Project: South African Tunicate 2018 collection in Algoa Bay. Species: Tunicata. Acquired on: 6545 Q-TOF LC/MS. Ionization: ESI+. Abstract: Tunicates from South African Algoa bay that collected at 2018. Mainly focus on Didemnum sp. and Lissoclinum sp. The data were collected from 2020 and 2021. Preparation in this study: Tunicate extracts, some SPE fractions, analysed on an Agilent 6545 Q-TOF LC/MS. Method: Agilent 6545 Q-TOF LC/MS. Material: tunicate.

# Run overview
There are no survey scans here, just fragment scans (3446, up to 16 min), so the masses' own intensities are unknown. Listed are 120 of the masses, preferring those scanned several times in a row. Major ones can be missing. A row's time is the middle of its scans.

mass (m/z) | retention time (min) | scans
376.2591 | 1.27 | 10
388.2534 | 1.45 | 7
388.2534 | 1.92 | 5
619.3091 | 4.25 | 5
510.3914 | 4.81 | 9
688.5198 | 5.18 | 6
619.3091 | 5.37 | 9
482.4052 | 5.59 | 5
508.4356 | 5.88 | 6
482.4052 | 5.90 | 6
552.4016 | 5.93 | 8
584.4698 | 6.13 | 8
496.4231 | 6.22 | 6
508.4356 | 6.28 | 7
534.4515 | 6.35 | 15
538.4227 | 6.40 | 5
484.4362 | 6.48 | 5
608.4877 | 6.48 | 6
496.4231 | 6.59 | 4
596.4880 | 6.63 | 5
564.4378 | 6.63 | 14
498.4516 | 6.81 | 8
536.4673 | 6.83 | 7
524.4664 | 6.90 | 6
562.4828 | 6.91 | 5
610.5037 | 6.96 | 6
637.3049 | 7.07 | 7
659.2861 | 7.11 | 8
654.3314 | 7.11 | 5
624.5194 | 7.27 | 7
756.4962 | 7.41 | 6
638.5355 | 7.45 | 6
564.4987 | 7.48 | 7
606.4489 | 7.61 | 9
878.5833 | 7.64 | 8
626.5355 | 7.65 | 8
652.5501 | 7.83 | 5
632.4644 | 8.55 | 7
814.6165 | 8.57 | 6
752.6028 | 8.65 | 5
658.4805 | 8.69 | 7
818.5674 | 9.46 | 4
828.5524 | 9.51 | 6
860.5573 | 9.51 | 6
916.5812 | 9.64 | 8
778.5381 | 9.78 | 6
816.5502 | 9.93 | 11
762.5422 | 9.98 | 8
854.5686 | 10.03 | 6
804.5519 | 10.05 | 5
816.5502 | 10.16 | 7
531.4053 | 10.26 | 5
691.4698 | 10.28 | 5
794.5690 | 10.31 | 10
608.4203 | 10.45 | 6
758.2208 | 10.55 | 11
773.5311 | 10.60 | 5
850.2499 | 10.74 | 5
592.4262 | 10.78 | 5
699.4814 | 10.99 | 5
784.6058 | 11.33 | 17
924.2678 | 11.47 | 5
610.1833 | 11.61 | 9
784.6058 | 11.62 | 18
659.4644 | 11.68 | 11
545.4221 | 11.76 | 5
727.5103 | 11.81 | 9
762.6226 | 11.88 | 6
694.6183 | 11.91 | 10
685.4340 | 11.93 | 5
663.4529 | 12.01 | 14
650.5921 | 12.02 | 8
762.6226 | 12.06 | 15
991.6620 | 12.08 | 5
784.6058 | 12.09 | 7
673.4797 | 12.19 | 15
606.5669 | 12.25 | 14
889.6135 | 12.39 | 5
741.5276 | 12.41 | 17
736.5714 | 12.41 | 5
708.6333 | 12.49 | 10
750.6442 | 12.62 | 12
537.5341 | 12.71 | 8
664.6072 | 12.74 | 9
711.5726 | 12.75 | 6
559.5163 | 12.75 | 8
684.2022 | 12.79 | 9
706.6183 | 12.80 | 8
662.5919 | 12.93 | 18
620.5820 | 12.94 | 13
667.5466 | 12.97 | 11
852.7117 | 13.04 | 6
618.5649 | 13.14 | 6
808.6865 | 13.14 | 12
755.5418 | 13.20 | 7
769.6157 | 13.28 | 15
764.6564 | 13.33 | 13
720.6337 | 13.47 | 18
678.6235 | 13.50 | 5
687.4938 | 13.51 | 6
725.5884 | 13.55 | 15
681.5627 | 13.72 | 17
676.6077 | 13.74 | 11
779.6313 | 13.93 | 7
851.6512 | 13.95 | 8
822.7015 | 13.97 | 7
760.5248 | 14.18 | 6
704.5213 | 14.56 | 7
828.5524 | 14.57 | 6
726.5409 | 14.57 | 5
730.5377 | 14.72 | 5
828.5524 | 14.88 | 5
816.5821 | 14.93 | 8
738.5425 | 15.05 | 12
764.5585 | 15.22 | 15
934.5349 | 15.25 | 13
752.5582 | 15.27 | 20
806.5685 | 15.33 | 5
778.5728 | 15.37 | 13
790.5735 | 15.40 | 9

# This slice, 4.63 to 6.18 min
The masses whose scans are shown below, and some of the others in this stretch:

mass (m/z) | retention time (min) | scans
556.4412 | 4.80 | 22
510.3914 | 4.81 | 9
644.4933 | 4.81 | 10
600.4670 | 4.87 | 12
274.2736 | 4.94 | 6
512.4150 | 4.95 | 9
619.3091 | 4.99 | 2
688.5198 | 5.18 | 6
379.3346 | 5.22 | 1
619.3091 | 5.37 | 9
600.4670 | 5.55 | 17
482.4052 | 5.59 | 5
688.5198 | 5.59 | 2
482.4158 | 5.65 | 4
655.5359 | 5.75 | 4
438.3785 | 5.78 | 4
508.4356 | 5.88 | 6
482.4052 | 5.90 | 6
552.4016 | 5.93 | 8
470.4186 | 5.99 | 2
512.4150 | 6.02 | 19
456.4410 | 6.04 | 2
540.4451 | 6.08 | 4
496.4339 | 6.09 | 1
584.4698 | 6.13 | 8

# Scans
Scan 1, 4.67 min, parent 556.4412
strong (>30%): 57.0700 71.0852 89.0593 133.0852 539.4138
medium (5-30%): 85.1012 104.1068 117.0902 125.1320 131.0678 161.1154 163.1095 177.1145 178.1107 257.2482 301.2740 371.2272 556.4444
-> The ion is C28H62NO9+. (p = 1.00).
Annotated peaks:
- 57.0700 C4H9+
- 71.0852 C5H11+
- 85.1012 C6H13+
- 89.0593 C4H9O2+
- 117.0902 C6H13O2+
- 125.1320 C9H17+
- 133.0852 C6H13O3+
- 177.1145 C11H15NO+•
- 257.2482 C16H33O2+
- 301.2740 C18H37O3+
- 371.2272 C16H35O9+
- 539.4138 C28H59O9+ (loss of NH3)
- 556.4444 C28H62NO9+ (precursor)

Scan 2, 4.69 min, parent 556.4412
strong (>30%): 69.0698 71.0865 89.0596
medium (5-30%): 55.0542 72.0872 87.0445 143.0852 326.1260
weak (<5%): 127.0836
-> Ion C28H62NO9+, likely [M+NH4]+ of C28H58O9; structure open. (p = 0.92). Likely class: Organooxygen compounds.
Annotated peaks:
- 55.0542 C4H7+
- 69.0698 C5H9+
- 87.0445 C4H7O2+
- 89.0596 C4H9O2+
- 143.0852 C11H11+
Ranked candidates for C28H58O9 [M+NH4]+:
- Octaethylene glycol monododecyl ether, CCCCCCCCCCCCOCCOCCOCCOCCOCCOCCOCCOCCO, p=0.47
- CCCCCCCOCCOCCOCCOCCOCCOCCOCCOCCOCCCCC, p=0.12
- CCCCCCOCCOCCOCCOCCOCCOCCOCCOCCOCCCCCC, p=0.04
- CCCCCCCCCCCCC(O)COCCOCCOCCOCCOCCOCCOCCO, p=0.03
- not listed, p=0.34

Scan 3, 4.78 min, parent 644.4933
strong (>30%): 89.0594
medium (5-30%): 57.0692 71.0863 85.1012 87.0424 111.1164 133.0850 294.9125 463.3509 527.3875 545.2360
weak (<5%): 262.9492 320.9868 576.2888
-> Ion C32H70NO11+, likely [M+NH4]+ of C32H66O11; structure open. (p = 0.95).
Annotated peaks:
- 57.0692 C4H9+
- 71.0863 C5H11+
- 85.1012 C6H13+
- 89.0594 C4H9O2+
- 111.1164 C8H15+
- 133.0850 C6H13O3+
Ranked candidates for C32H66O11 [M+NH4]+:
- CCCCCCCCCCCCOCCOCCOCCOCCOCCOCCOCCOCCOCCOCCO, p=0.53
- not listed, p=0.47

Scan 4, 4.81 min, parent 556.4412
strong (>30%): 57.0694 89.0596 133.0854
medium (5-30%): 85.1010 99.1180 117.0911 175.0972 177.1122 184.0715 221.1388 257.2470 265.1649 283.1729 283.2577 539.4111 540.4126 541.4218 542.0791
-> The ion is C28H62NO9+. (p = 0.99). Likely class: Organooxygen compounds.
Annotated peaks:
- 57.0694 C4H9+
- 85.1010 C6H13+
- 89.0596 C4H9O2+
- 117.0911 C6H13O2+
- 133.0854 C6H13O3+
- 175.0972 C8H15O4+
- 177.1122 C8H17O4+
- 221.1388 C10H21O5+
- 257.2470 C16H33O2+
- 265.1649 C12H25O6+
- 540.4126 C27H58NO9+ (loss of CH4)

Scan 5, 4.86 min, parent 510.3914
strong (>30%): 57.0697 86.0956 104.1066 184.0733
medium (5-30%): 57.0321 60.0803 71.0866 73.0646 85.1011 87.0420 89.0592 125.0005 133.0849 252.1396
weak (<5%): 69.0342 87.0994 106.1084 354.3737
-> [M+H]+ of C26H56NO6P. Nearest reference: LPC O-18:0; the fit is partial. The spectrum gives chain length, not branching or attachment site.
Annotated peaks:
- 57.0697 C4H9+
- 60.0803 C3H10N+
- 85.1011 C6H13+
- 86.0956 C5H12N+
- 104.1066 C5H14NO+
- 125.0005 C2H6O4P+

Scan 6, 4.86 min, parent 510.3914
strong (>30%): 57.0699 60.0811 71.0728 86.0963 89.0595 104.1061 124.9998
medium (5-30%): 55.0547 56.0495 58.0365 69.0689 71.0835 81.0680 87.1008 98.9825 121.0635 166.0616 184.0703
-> Ion formula probably C26H57NO6P+. (p = 0.62).
Annotated peaks:
- 55.0547 C4H7+
- 56.0495 C3H6N+
- 57.0699 C4H9+
- 60.0811 C3H10N+
- 69.0689 C5H9+
- 86.0963 C5H12N+
- 104.1061 C5H14NO+
- 124.9998 C2H6O4P+
- 166.0616 C9H10O3+•

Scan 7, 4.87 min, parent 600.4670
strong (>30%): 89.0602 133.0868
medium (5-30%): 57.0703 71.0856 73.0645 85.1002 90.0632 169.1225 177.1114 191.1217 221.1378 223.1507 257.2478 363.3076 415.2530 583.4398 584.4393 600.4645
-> The ion is C30H66NO10+. (p = 1.00).
Annotated peaks:
- 57.0703 C4H9+
- 71.0856 C5H11+
- 73.0645 C4H9O+
- 85.1002 C6H13+
- 89.0602 C4H9O2+
- 133.0868 C6H13O3+
- 169.1225 C10H17O2+
- 177.1114 C8H17O4+
- 221.1378 C10H21O5+
- 257.2478 C16H33O2+
- 415.2530 C18H39O10+
- 583.4398 C30H63O10+ (loss of NH3)
- 584.4393 C29H62NO10+ (loss of CH4)
- 600.4645 C30H66NO10+ (precursor)

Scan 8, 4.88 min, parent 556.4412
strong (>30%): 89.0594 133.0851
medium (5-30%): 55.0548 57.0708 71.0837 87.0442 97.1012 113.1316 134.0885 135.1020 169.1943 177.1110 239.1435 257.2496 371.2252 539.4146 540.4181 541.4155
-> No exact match. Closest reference: Polidocanol, CCCCCCCCCCCCOCCOCCOCCOCCOCCOCCOCCOCCOCCO ([M+NH4]+ 600.4681), shifted by -44.0262 (-C2H4O). 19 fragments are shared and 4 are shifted. So [M+NH4]+ of C28H58O9. The formula is firmer than the structure.
Annotated peaks:
- 57.0708 C4H9+
- 87.0442 C4H7O2+
- 89.0594 C4H9O2+
- 97.1012 C7H13+
- 113.1316 C8H17+
- 133.0851 C6H13O3+
- 135.1020 C6H15O3+
- 169.1943 C12H25+
- 177.1110 C8H17O4+
- 239.1435 C17H19O+
- 371.2252 C16H35O9+
- 539.4146 C28H59O9+ (loss of NH3)

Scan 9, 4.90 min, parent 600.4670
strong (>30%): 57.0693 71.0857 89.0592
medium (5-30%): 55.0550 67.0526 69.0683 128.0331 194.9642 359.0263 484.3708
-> The ion is C30H66NO10+. (p = 0.95). Likely class: Organooxygen compounds.
Annotated peaks:
- 55.0550 C4H7+
- 57.0693 C4H9+
- 71.0857 C5H11+
- 89.0592 C4H9O2+

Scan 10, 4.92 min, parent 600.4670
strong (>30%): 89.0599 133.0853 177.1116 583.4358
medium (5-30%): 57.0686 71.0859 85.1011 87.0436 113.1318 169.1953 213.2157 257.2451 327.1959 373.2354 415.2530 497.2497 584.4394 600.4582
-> The ion is C30H66NO10+. (p = 1.00).
Annotated peaks:
- 71.0859 C5H11+
- 85.1011 C6H13+
- 87.0436 C4H7O2+
- 89.0599 C4H9O2+
- 113.1318 C8H17+
- 133.0853 C6H13O3+
- 169.1953 C12H25+
- 177.1116 C8H17O4+
- 415.2530 C18H39O10+
- 584.4394 C29H62NO10+ (loss of CH4)

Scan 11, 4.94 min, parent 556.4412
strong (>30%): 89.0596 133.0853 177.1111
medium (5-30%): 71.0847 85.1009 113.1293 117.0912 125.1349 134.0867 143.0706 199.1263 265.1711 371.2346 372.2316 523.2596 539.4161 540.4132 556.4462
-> Ion C28H62NO9+, likely [M+NH4]+ of C28H58O9; structure open. (p = 0.93). Likely class: Organooxygen compounds.
Annotated peaks:
- 71.0847 C5H11+
- 85.1009 C6H13+
- 89.0596 C4H9O2+
- 117.0912 C6H13O2+
- 133.0853 C6H13O3+
- 143.0706 C7H11O3+
- 177.1111 C8H17O4+
- 539.4161 C28H59O9+ (loss of NH3)
- 540.4132 C27H58NO9+ (loss of CH4)
- 556.4462 C28H62NO9+ (precursor)
Ranked candidates for C28H58O9 [M+NH4]+:
- Octaethylene glycol monododecyl ether, CCCCCCCCCCCCOCCOCCOCCOCCOCCOCCOCCOCCO, p=0.50
- not listed, p=0.50

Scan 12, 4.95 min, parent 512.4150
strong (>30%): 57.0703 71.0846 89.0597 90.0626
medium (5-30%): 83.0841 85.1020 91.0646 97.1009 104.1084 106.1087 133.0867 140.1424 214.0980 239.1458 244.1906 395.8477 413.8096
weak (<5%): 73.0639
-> Ion C26H58NO8+, likely [M+NH4]+ of C26H54O8; structure open. (p = 0.91).
Annotated peaks:
- 57.0703 C4H9+
- 71.0846 C5H11+
- 73.0639 C4H9O+
- 85.1020 C6H13+
- 89.0597 C4H9O2+
- 97.1009 C7H13+
- 133.0867 C6H13O3+
- 244.1906 C13H26NO3+
Ranked candidates for C26H54O8 [M+NH4]+:
- Dodecylheptaglycol, CCCCCCCCCCCCOCCOCCOCCOCCOCCOCCOCCO, p=0.53
- not listed, p=0.47

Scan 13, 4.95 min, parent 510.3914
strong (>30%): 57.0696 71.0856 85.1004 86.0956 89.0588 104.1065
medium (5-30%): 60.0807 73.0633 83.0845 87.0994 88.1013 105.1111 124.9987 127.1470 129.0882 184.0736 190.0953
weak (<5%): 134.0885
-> The ion is C26H57NO6P+. (p = 0.99).
Annotated peaks:
- 57.0696 C4H9+
- 60.0807 C3H10N+
- 71.0856 C5H11+
- 83.0845 C6H11+
- 85.1004 C6H13+
- 86.0956 C5H12N+
- 104.1065 C5H14NO+

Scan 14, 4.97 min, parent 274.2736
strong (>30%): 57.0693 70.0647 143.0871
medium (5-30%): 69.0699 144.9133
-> The ion is C16H36NO2+. (p = 0.97).
Annotated peaks:
- 57.0693 C4H9+
- 69.0699 C5H9+
- 70.0647 C4H8N+

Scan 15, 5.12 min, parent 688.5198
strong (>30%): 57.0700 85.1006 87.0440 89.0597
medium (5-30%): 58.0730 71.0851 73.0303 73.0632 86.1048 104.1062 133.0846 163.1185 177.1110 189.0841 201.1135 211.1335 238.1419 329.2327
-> The ion is C34H74NO12+. (p = 0.99). Likely class: Organooxygen compounds.
Annotated peaks:
- 57.0700 C4H9+
- 71.0851 C5H11+
- 85.1006 C6H13+
- 87.0440 C4H7O2+
- 89.0597 C4H9O2+
- 211.1335 C12H19O3+
- 329.2327 C18H33O5+

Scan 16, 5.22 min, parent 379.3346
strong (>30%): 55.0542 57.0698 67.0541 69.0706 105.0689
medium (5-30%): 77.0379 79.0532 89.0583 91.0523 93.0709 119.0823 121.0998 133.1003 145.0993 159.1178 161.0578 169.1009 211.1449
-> Low-mass fragments fit 169.1009 C13H13+, 133.1003 C10H13+, 105.0689 C8H9+, 77.0379 C6H5+, 69.0706 C5H9+, 67.0541 C5H7+, 57.0698 C4H9+, 55.0542 C4H7+. Formula candidates: C28H43+ 0.38. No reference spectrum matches.

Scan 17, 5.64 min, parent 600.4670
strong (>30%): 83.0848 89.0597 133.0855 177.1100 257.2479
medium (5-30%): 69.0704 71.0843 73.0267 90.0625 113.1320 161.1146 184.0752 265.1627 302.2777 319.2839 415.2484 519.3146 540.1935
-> The ion is C30H66NO10+. (p = 1.00). Likely class: Organooxygen compounds.
Annotated peaks:
- 69.0704 C5H9+
- 83.0848 C6H11+
- 89.0597 C4H9O2+
- 113.1320 C8H17+
- 133.0855 C6H13O3+
- 257.2479 C16H33O2+
- 319.2839 C18H39O4+

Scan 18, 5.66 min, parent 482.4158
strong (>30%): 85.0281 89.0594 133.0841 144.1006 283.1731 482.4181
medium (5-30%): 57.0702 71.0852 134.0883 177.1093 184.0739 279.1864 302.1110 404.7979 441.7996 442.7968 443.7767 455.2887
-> Low-mass fragments fit 89.0594 C4H9O2+, 85.0281 C4H5O2+, 71.0852 C5H11+, 57.0702 C4H9+. Commonly read as 89.0594 (polyethylene glycol unit), though other structures fit. No confident formula. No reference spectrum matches.

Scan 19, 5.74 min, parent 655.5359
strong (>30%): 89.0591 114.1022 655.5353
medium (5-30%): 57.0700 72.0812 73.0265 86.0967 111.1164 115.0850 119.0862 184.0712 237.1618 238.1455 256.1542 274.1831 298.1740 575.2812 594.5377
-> Low-mass fragments fit 119.0862 C9H11+, 114.1022 C5H12N3+, 111.1164 C8H15+, 89.0591 C4H9O2+, 86.0967 C5H12N+, 72.0812 C4H10N+, 57.0700 C4H9+. Commonly read as 89.0591 (polyethylene glycol unit), though other structures fit. No confident formula. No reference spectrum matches.

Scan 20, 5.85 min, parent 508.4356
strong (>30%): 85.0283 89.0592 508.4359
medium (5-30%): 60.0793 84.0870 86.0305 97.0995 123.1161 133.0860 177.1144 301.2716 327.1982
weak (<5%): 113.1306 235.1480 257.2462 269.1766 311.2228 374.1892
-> Ion formula probably C31H58NO4+. (p = 0.56).
Annotated peaks:
- 85.0283 C4H5O2+
- 123.1161 C9H15+
- 235.1480 C18H19+
- 257.2462 C16H33O2+
- 311.2228 C18H31O4+
- 508.4359 C31H58NO4+ (precursor)

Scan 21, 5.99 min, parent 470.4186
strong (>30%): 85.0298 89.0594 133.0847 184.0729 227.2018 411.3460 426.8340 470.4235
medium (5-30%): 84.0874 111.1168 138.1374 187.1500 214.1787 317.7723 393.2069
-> Mass differences fit C3H9N to 411.3460. Low-mass fragments fit 111.1168 C8H15+, 89.0594 C4H9O2+. Commonly read as 89.0594 (polyethylene glycol unit), though other structures fit. No confident formula. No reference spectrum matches.

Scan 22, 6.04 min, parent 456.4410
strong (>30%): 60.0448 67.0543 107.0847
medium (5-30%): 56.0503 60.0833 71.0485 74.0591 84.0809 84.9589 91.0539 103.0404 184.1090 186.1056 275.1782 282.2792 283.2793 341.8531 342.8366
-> Ion formula probably C28H58NO3+. (p = 0.85).
Annotated peaks:
- 56.0503 C3H6N+
- 60.0448 C2H6NO+
- 67.0543 C5H7+
- 71.0485 C4H7O+
- 74.0591 C3H8NO+
- 84.0809 C5H10N+
- 91.0539 C7H7+
- 107.0847 C8H11+
- 282.2792 C18H36NO+

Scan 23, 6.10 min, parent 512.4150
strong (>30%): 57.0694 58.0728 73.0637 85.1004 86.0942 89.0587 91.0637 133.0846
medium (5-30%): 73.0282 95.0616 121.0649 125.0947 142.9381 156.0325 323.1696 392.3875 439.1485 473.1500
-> Ion formula probably C26H58NO8+. (p = 0.74).
Annotated peaks:
- 57.0694 C4H9+
- 73.0282 C3H5O2+
- 85.1004 C6H13+
- 89.0587 C4H9O2+
- 121.0649 C8H9O+

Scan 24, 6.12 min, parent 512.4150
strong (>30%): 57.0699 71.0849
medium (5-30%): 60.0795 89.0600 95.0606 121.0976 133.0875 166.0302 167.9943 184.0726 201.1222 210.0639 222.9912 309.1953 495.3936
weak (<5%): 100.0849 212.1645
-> Likely Dodecylheptaglycol, CCCCCCCCCCCCOCCOCCOCCOCCOCCOCCOCCO or a close isomer (C26H54O8, [M+NH4]+). (p = 0.72).
Annotated peaks:
- 57.0699 C4H9+
- 71.0849 C5H11+
- 89.0600 C4H9O2+

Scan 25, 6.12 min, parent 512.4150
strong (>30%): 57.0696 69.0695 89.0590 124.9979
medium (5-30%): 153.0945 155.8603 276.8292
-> Ion formula probably C26H58NO8+. (p = 0.71).
Annotated peaks:
- 57.0696 C4H9+
- 69.0695 C5H9+
- 89.0590 C4H9O2+

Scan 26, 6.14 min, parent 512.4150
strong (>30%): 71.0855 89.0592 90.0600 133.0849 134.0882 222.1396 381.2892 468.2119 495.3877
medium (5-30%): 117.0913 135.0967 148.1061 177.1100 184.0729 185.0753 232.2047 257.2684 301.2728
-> The ion is C26H58NO8+.

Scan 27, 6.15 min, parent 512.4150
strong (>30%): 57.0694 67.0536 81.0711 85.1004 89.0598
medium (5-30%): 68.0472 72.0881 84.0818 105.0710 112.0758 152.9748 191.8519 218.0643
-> Ion C26H58NO8+, likely [M+NH4]+ of C26H54O8; structure open. This scan alone may not settle the call. (p = 0.76).
Annotated peaks:
- 57.0694 C4H9+
- 67.0536 C5H7+
- 85.1004 C6H13+
- 89.0598 C4H9O2+
Ranked candidates for C26H54O8 [M+NH4]+:
- Dodecylheptaglycol, CCCCCCCCCCCCOCCOCCOCCOCCOCCOCCOCCO, p=0.35
- CCCCCCOCCOCCOCCOCCOCCOCCOCCOCCCCCC, p=0.05
- not listed, p=0.60

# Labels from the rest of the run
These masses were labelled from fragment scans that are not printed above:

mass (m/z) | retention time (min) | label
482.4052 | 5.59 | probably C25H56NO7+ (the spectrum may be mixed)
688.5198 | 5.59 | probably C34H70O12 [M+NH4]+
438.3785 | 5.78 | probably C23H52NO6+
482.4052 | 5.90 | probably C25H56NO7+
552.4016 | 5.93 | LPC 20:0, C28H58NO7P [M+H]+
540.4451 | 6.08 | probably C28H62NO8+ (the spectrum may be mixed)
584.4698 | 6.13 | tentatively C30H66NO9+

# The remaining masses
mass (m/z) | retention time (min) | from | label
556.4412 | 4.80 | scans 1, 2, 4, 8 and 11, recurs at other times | probably C28H58O9 [M+NH4]+ (perhaps background, or a peak's tail)
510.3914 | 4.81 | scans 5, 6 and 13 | tentatively LPC O-18:0 or an isomer, C26H56NO6P [M+H]+
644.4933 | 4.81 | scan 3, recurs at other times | probably C32H66O11 [M+NH4]+ (perhaps background, or a peak's tail)
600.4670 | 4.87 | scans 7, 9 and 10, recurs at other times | C30H66NO10+ (perhaps background, or a peak's tail)
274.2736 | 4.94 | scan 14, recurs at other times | C16H36NO2+ (perhaps background, or a peak's tail)
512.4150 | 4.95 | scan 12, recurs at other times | probably C26H54O8 [M+NH4]+ (perhaps background, or a peak's tail)
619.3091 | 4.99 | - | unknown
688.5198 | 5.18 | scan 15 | C34H74NO12+
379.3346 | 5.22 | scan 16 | unknown
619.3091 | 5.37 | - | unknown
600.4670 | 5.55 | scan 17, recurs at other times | C30H66NO10+ (perhaps background, or a peak's tail)
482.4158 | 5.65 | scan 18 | unknown
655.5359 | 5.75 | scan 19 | unknown
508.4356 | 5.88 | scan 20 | tentatively C31H58NO4+
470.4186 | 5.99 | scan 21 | unknown
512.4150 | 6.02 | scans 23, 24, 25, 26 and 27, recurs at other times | likely Dodecylheptaglycol or an isomer, C26H54O8 [M+NH4]+, usually a lab contaminant (perhaps background, or a peak's tail)
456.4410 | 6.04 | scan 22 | tentatively C28H58NO3+
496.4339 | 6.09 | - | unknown